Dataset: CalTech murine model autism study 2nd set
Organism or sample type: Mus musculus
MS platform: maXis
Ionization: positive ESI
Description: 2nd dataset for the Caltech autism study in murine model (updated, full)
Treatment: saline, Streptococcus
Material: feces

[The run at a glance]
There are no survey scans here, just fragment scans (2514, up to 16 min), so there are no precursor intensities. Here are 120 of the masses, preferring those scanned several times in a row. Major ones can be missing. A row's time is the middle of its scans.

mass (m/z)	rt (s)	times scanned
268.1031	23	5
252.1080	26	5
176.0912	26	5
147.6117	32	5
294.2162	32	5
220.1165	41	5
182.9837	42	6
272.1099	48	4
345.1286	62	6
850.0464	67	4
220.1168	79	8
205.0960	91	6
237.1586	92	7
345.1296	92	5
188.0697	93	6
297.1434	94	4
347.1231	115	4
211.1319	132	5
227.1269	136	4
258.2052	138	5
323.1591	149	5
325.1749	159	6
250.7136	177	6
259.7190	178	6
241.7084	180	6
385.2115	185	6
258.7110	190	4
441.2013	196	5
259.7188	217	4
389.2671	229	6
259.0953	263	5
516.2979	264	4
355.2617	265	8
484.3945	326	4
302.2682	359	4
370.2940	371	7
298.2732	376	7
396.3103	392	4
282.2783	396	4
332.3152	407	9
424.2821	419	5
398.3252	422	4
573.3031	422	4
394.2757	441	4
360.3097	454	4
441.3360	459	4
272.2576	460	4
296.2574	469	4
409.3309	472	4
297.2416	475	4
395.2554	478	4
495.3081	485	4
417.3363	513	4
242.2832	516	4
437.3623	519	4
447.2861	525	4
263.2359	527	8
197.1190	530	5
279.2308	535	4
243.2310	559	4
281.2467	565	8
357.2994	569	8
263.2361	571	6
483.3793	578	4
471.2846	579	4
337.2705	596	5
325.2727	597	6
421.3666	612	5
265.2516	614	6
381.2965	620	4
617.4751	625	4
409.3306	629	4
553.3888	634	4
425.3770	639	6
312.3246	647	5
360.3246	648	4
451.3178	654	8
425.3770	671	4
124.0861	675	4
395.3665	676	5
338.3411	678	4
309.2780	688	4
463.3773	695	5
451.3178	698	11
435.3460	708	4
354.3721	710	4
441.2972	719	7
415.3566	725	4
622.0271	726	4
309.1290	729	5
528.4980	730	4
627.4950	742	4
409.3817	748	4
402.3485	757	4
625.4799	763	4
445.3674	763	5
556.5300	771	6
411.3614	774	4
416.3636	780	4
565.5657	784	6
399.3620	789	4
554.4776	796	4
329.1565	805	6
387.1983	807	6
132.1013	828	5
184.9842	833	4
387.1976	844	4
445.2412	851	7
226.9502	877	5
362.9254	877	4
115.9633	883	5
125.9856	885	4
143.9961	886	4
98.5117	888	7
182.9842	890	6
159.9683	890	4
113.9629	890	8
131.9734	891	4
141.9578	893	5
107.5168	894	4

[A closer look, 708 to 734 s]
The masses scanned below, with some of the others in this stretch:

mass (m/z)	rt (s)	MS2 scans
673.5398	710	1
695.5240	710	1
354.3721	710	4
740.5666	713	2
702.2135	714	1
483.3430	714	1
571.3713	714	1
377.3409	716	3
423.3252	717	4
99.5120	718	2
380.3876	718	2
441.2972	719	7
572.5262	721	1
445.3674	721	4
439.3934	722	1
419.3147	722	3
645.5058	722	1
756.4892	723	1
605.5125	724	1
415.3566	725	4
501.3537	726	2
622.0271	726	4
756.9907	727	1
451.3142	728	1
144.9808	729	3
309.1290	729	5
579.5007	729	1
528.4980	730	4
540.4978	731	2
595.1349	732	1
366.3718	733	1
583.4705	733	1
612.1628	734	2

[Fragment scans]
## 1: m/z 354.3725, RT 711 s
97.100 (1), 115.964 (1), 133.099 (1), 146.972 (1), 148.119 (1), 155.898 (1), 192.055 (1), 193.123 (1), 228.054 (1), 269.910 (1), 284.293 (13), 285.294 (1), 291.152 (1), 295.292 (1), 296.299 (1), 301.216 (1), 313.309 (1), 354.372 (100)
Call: Tentative composition C23H48NO+.
Possible structures for C23H47NO [M+H]+ (probability):
- N-pentan-3-yloctadecanamide, CCCCCCCCCCCCCCCCCC(=O)NC(CC)CC: 0.05
- amylamine-C18:0, CCCCCCCCCCCCCCCCCC(=O)NCCCCC: 0.05
- something else: 0.90
Peak formulas, by exact mass:
- m/z 97.100 C7H13+
- m/z 284.293 C18H38NO+ loss of C5H10
- m/z 354.372 C23H48NO+ precursor

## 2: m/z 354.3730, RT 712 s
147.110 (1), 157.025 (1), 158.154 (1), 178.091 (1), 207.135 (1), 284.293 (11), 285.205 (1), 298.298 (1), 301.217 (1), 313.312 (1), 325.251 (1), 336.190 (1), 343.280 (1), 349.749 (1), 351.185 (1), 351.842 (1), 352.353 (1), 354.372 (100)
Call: C23H48NO+; most likely C23H47NO as [M+H]+. No structure assigned.
Peak formulas, by exact mass:
- m/z 284.293 C18H38NO+ loss of C5H10
- m/z 354.372 C23H48NO+ precursor

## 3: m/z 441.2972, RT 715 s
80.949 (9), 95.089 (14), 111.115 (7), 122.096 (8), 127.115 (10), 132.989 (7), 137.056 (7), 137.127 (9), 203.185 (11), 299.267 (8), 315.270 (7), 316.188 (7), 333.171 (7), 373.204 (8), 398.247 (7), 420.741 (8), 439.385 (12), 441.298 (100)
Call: Tentative composition C26H42NaO4+. This scan alone may not settle the call.

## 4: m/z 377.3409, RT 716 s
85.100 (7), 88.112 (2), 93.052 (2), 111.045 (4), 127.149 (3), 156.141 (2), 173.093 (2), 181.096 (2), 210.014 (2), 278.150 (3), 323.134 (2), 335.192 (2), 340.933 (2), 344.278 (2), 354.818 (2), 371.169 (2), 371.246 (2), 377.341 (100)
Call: By mass alone: 88.112 C5H14N+. No formula scored well. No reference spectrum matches.

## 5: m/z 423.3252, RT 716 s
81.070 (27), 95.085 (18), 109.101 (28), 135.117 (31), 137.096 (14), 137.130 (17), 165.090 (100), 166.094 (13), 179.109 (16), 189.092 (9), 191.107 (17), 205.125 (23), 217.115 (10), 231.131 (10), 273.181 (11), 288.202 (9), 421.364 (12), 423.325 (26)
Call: Composition C29H43O2+; not identified further. This scan alone may not settle the call.
Possible structures (probability):
- Vatiquinone, CC(C)=CCCC(C)=CCCC(C)=CCCC(C)(O)CCC1=C(C)C(=O)C(C)=C(C)C1=O as [M+H-H2O]+: 0.30
- CC(C)=CCCC(C)=CC=CC(C)=CCCC1(C)CCc2c(C)c(O)c(C)c(C)c2O1 as [M+H]+: 0.15
- C=CC1CC(=O)C(CC=C(C)CCC=C(C)CCC=C(C)CCC=C(C)C)=C(C)C1=O as [M+H]+: 0.06
- 13'-hydroxy-alpha-tocotrienol, CC(=CCCC(C)=CCCC(C)=CCCC1(C)CCc2c(C)c(O)c(C)c(C)c2O1)CO as [M+H-H2O]+: 0.03
- something else: 0.46
Peak formulas, by exact mass:
- m/z 81.070 C6H9+
- m/z 95.085 C7H11+
- m/z 109.101 C8H13+
- m/z 137.096 C9H13O+
- m/z 165.090 C10H13O2+
- m/z 423.325 C29H43O2+ precursor

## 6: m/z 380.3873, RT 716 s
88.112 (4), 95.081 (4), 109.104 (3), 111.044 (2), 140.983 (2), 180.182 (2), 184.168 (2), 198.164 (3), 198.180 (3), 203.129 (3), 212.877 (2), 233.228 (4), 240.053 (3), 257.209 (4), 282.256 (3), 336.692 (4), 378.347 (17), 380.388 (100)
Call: By mass alone: 111.044 C6H7O2+, 88.112 C5H14N+. No formula scored well. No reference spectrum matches.

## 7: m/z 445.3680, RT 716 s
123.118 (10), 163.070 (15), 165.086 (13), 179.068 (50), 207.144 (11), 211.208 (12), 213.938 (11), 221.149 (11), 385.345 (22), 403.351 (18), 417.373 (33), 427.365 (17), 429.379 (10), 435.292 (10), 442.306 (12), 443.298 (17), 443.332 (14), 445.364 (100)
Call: Tentative composition C29H49O3+. This scan alone may not settle the call. Some main peaks are unassigned, so the spectrum may be mixed.

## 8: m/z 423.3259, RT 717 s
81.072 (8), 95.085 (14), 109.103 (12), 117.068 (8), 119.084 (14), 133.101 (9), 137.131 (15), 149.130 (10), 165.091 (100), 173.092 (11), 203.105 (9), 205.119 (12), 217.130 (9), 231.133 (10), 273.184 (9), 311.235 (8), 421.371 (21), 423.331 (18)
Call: Composition C29H43O2+; not identified further. This scan alone may not settle the call.
Peak formulas, by exact mass:
- m/z 95.085 C7H11+
- m/z 119.084 C9H11+
- m/z 133.101 C10H13+
- m/z 165.091 C10H13O2+
- m/z 273.184 C18H25O2+ loss of C11H18
- m/z 311.235 C22H31O+ loss of C7H12O

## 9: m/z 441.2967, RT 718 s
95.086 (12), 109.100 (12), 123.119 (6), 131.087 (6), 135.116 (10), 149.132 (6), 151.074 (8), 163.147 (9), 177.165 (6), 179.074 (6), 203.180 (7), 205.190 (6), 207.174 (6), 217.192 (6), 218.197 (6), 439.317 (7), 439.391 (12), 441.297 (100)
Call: Tentative composition C26H42NaO4+. This scan alone may not settle the call.

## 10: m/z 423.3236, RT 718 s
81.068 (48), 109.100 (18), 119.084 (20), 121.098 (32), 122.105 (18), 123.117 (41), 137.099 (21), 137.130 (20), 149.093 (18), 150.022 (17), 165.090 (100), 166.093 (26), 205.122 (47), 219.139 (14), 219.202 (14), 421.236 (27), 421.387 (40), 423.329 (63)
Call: By mass alone: 119.084 C9H11+, 109.100 C8H13+. No formula scored well. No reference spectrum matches.

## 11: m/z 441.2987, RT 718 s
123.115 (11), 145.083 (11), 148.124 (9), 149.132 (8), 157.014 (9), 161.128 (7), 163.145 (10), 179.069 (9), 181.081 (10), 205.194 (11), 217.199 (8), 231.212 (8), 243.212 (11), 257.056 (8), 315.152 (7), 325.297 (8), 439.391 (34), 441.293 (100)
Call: Tentative composition C26H42NaO4+. This scan alone may not settle the call.

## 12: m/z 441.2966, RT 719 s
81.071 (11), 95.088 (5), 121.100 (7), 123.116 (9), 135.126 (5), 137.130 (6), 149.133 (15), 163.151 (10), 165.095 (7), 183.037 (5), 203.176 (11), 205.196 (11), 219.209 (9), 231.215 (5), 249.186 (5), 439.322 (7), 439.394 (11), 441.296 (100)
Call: Tentative composition C28H41O4+. This scan alone may not settle the call.

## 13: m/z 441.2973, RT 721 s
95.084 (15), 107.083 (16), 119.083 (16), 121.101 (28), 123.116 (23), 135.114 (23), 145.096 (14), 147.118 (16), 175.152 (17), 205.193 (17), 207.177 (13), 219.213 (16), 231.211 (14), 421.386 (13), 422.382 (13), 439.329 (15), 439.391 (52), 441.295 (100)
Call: Tentative composition C26H42NaO4+.

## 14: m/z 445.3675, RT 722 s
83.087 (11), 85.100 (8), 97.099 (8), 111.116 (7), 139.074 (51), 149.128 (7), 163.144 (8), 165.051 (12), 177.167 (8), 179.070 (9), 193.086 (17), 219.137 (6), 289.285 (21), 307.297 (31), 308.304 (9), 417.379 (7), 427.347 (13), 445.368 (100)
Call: Composition C29H49O3+; not identified further. This scan alone may not settle the call.
Possible structures for C29H48O3 [M+H]+ (probability):
- CC(=CCC1=C(C)C(=O)C2(C)OC2(C)C1=O)CCCC(C)CCCC(C)CCCC(C)C: 0.07
- Cc1c(C)c2c(c(C=O)c1O)CCC(C)(CCCC(C)CCCC(C)CCCC(C)C)O2: 0.03
- something else: 0.90
Peak formulas, by exact mass:
- m/z 85.100 C6H13+
- m/z 111.116 C8H15+
- m/z 139.074 C8H11O2+
- m/z 179.070 C10H11O3+
- m/z 193.086 C11H13O3+
- m/z 219.137 C14H19O2+
- m/z 307.297 C21H39O+ loss of C8H10O2
- m/z 445.368 C29H49O3+ precursor

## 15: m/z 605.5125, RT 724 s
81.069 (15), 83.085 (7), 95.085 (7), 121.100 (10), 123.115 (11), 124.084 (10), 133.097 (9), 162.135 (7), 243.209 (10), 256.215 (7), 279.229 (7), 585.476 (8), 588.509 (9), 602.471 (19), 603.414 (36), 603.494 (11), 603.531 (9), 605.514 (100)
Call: Tentative composition C38H69O5+.

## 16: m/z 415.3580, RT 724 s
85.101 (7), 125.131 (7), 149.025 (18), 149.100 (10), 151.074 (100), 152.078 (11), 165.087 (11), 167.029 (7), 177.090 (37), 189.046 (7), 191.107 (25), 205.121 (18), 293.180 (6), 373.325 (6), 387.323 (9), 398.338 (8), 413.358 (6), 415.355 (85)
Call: Tentative composition C28H47O2+. This scan alone may not settle the call.
Possible structures for C28H46O2 [M+H]+ (probability):
- CC(=CCCC(C)CCCC1(C)CCc2cc(O)c(C)c(C)c2O1)CCCC(C)C: 0.10
- CC(C)=CCCC(C)CCCC(C)CCCC1(C)CCc2cc(O)c(C)c(C)c2O1: 0.09
- CC(=CCCC(C)CCCC1(C)CCc2c(C)c(O)cc(C)c2O1)CCCC(C)C: 0.07
- CC(=CCCC1(C)CCc2cc(O)c(C)c(C)c2O1)CCCC(C)CCCC(C)C: 0.06
- CC(C)=CCCC(C)CCCC(C)CCCC1(C)CCc2c(C)c(O)cc(C)c2O1: 0.05
- something else: 0.63
Peak formulas, by exact mass:
- m/z 85.101 C6H13+
- m/z 151.074 C9H11O2+
- m/z 177.090 C11H13O2+
- m/z 205.121 C13H17O2+
- m/z 387.323 C26H43O2+ loss of C2H4
- m/z 415.355 C28H47O2+ precursor

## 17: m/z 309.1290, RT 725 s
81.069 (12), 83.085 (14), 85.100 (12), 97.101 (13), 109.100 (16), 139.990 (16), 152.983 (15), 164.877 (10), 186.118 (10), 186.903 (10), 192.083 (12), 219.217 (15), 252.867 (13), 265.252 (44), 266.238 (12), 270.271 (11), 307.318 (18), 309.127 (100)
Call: By mass alone: 109.100 C8H13+, 97.101 C7H13+, 83.085 C6H11+, 81.069 C6H9+. No formula scored well. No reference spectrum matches.

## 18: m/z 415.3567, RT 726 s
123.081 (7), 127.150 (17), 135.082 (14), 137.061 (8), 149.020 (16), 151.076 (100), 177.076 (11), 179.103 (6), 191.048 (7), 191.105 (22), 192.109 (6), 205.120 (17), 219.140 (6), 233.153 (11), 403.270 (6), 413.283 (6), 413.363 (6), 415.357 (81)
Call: Tentative composition C28H47O2+. Class: Prenol lipids.
Possible structures for C28H46O2 [M+H]+ (probability):
- CC(C)=CCCC(C)CCCC(C)CCCC1(C)CCc2cc(O)c(C)c(C)c2O1: 0.14
- CC(C)=CCCC(C)CCCC(C)CCCC1(C)CCc2c(C)c(O)cc(C)c2O1: 0.10
- CC(=CCCC(C)CCCC1(C)CCc2c(C)c(O)cc(C)c2O1)CCCC(C)C: 0.09
- CC(=CCCC(C)CCCC1(C)CCc2cc(O)c(C)c(C)c2O1)CCCC(C)C: 0.09
- CC(=CCCC1(C)CCc2cc(O)c(C)c(C)c2O1)CCCC(C)CCCC(C)C: 0.07
- something else: 0.51
Peak formulas, by exact mass:
- m/z 151.076 C9H11O2+
- m/z 191.105 C12H15O2+
- m/z 233.153 C15H21O2+ loss of C13H26
- m/z 415.357 C28H47O2+ precursor

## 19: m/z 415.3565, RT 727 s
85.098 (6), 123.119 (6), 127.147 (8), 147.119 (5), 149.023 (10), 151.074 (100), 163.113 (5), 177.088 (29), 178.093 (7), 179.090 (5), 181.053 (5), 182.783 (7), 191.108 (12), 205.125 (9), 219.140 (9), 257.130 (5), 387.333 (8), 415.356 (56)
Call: Tentative composition C28H47O2+. Class: Prenol lipids.
Possible structures for C28H46O2 [M+H]+ (probability):
- CC(C)=CCCC(C)CCCC(C)CCCC1(C)CCc2c(C)c(O)cc(C)c2O1: 0.14
- CC(C)=CCCC(C)CCCC(C)CCCC1(C)CCc2cc(O)c(C)c(C)c2O1: 0.10
- CC(=CCCC(C)CCCC1(C)CCc2c(C)c(O)cc(C)c2O1)CCCC(C)C: 0.08
- CC(=CCCC(C)CCCC1(C)CCc2cc(O)c(C)c(C)c2O1)CCCC(C)C: 0.08
- CC(=CCCC1(C)CCc2cc(O)c(C)c(C)c2O1)CCCC(C)CCCC(C)C: 0.07
- something else: 0.53
Peak formulas, by exact mass:
- m/z 127.147 C9H19+
- m/z 151.074 C9H11O2+
- m/z 415.356 C28H47O2+ precursor

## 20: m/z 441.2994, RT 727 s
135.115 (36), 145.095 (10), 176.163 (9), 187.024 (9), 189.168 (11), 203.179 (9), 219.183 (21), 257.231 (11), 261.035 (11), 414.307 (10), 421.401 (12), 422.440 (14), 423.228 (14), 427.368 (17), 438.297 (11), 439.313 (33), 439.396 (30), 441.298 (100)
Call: Tentative composition C28H41O4+. This scan alone may not settle the call. Some main peaks are unassigned, so the spectrum may be mixed.

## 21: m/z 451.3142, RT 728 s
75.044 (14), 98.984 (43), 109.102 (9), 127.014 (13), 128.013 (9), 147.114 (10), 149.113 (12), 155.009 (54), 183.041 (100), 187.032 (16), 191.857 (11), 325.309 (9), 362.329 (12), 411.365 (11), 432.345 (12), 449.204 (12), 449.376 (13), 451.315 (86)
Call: By mass alone: 75.044 C3H7O2+. No formula scored well. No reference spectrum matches.

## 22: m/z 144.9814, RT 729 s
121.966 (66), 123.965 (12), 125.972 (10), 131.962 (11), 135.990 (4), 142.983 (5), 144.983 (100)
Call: Likely inorganic or metal-containing ion.

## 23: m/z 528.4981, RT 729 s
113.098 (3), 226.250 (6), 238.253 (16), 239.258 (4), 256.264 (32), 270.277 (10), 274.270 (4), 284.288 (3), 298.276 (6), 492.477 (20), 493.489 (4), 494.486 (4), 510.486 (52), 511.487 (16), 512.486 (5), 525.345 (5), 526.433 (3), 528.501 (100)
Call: Mass differences fit H2O to 510.486, 2 H2O to 492.477. No formula scored well. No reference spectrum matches.

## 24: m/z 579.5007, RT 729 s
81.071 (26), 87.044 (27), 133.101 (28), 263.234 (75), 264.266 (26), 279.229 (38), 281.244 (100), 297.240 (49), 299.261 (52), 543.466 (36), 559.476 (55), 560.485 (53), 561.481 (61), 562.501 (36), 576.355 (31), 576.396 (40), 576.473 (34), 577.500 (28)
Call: By mass alone: 133.101 C10H13+, 87.044 C4H7O2+. No formula scored well. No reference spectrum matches.

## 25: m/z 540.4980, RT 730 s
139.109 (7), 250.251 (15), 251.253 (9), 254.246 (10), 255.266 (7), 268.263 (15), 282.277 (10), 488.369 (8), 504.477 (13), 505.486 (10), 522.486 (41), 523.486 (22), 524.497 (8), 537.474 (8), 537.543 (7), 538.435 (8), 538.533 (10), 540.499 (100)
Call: Composition C33H66NO4+; not identified further.

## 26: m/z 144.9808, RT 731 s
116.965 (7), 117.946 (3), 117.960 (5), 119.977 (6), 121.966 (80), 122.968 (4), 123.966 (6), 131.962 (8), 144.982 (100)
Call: Likely inorganic or metal-containing ion.

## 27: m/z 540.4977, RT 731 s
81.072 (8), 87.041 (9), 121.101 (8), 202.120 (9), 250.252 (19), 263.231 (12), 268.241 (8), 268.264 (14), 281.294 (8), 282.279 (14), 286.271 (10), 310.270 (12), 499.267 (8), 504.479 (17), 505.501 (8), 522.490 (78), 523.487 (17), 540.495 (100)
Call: Composition C33H66NO4+; not identified further.

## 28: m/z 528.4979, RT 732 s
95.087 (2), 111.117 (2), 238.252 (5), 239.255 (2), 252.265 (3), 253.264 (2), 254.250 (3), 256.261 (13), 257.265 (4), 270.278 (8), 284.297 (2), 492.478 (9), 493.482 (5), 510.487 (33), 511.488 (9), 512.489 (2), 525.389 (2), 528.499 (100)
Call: C32H66NO4+; most likely C32H65NO4 as [M+H]+. No structure assigned. This scan alone may not settle the call.
Peak formulas, by exact mass:
- m/z 111.117 C8H15+
- m/z 238.252 C16H32N+
- m/z 256.261 C16H34NO+
- m/z 270.278 C17H36NO+
- m/z 510.487 C32H64NO3+ loss of H2O
- m/z 528.499 C32H66NO4+ precursor

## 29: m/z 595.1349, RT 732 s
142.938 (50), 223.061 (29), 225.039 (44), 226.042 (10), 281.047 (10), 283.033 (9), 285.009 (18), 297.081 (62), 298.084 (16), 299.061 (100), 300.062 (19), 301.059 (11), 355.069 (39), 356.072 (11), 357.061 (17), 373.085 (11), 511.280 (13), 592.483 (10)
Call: Likely siloxane background ion.

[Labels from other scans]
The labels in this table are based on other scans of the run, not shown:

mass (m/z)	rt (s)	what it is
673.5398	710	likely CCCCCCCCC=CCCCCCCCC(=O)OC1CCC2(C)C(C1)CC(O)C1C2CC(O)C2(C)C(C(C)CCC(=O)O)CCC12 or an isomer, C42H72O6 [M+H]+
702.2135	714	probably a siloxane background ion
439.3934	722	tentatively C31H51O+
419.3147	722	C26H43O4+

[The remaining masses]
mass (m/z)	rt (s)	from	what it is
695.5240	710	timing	probably [M+Na]+ of the molecule that gives 673.5398 (C42H72O6)
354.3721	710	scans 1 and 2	probably C23H47NO [M+H]+
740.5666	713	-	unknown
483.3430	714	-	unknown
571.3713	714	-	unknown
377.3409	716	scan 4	unknown
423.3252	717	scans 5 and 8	probably C29H43O2+
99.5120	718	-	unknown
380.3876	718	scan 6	unknown
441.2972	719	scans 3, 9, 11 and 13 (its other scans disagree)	tentatively C26H42NaO4+
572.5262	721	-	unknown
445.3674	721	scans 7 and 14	tentatively C29H49O3+ (the spectrum may be mixed)
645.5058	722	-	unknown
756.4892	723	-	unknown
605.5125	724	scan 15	tentatively C38H69O5+
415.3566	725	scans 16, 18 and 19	tentatively C28H47O2+
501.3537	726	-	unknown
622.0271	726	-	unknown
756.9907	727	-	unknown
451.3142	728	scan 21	unknown
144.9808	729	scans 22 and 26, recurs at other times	probably an inorganic or metal-containing ion (perhaps background, or a peak's tail)
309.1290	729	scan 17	unknown
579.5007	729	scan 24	unknown
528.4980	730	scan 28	probably C32H65NO4 [M+H]+
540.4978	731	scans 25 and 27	probably C33H66NO4+
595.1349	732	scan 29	probably a siloxane background ion
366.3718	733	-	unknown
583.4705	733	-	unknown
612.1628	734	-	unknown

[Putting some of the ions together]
- At 710 s, 2 masses probably come from one molecule, likely CCCCCCCCC=CCCCCCCCC(=O)OC1CCC2(C)C(C1)CC(O)C1C2CC(O)C2(C)C(C(C)CCC(=O)O)CCC12 or an isomer (C42H72O6): 673.5398 [M+H]+ and 695.5240 [M+Na]+.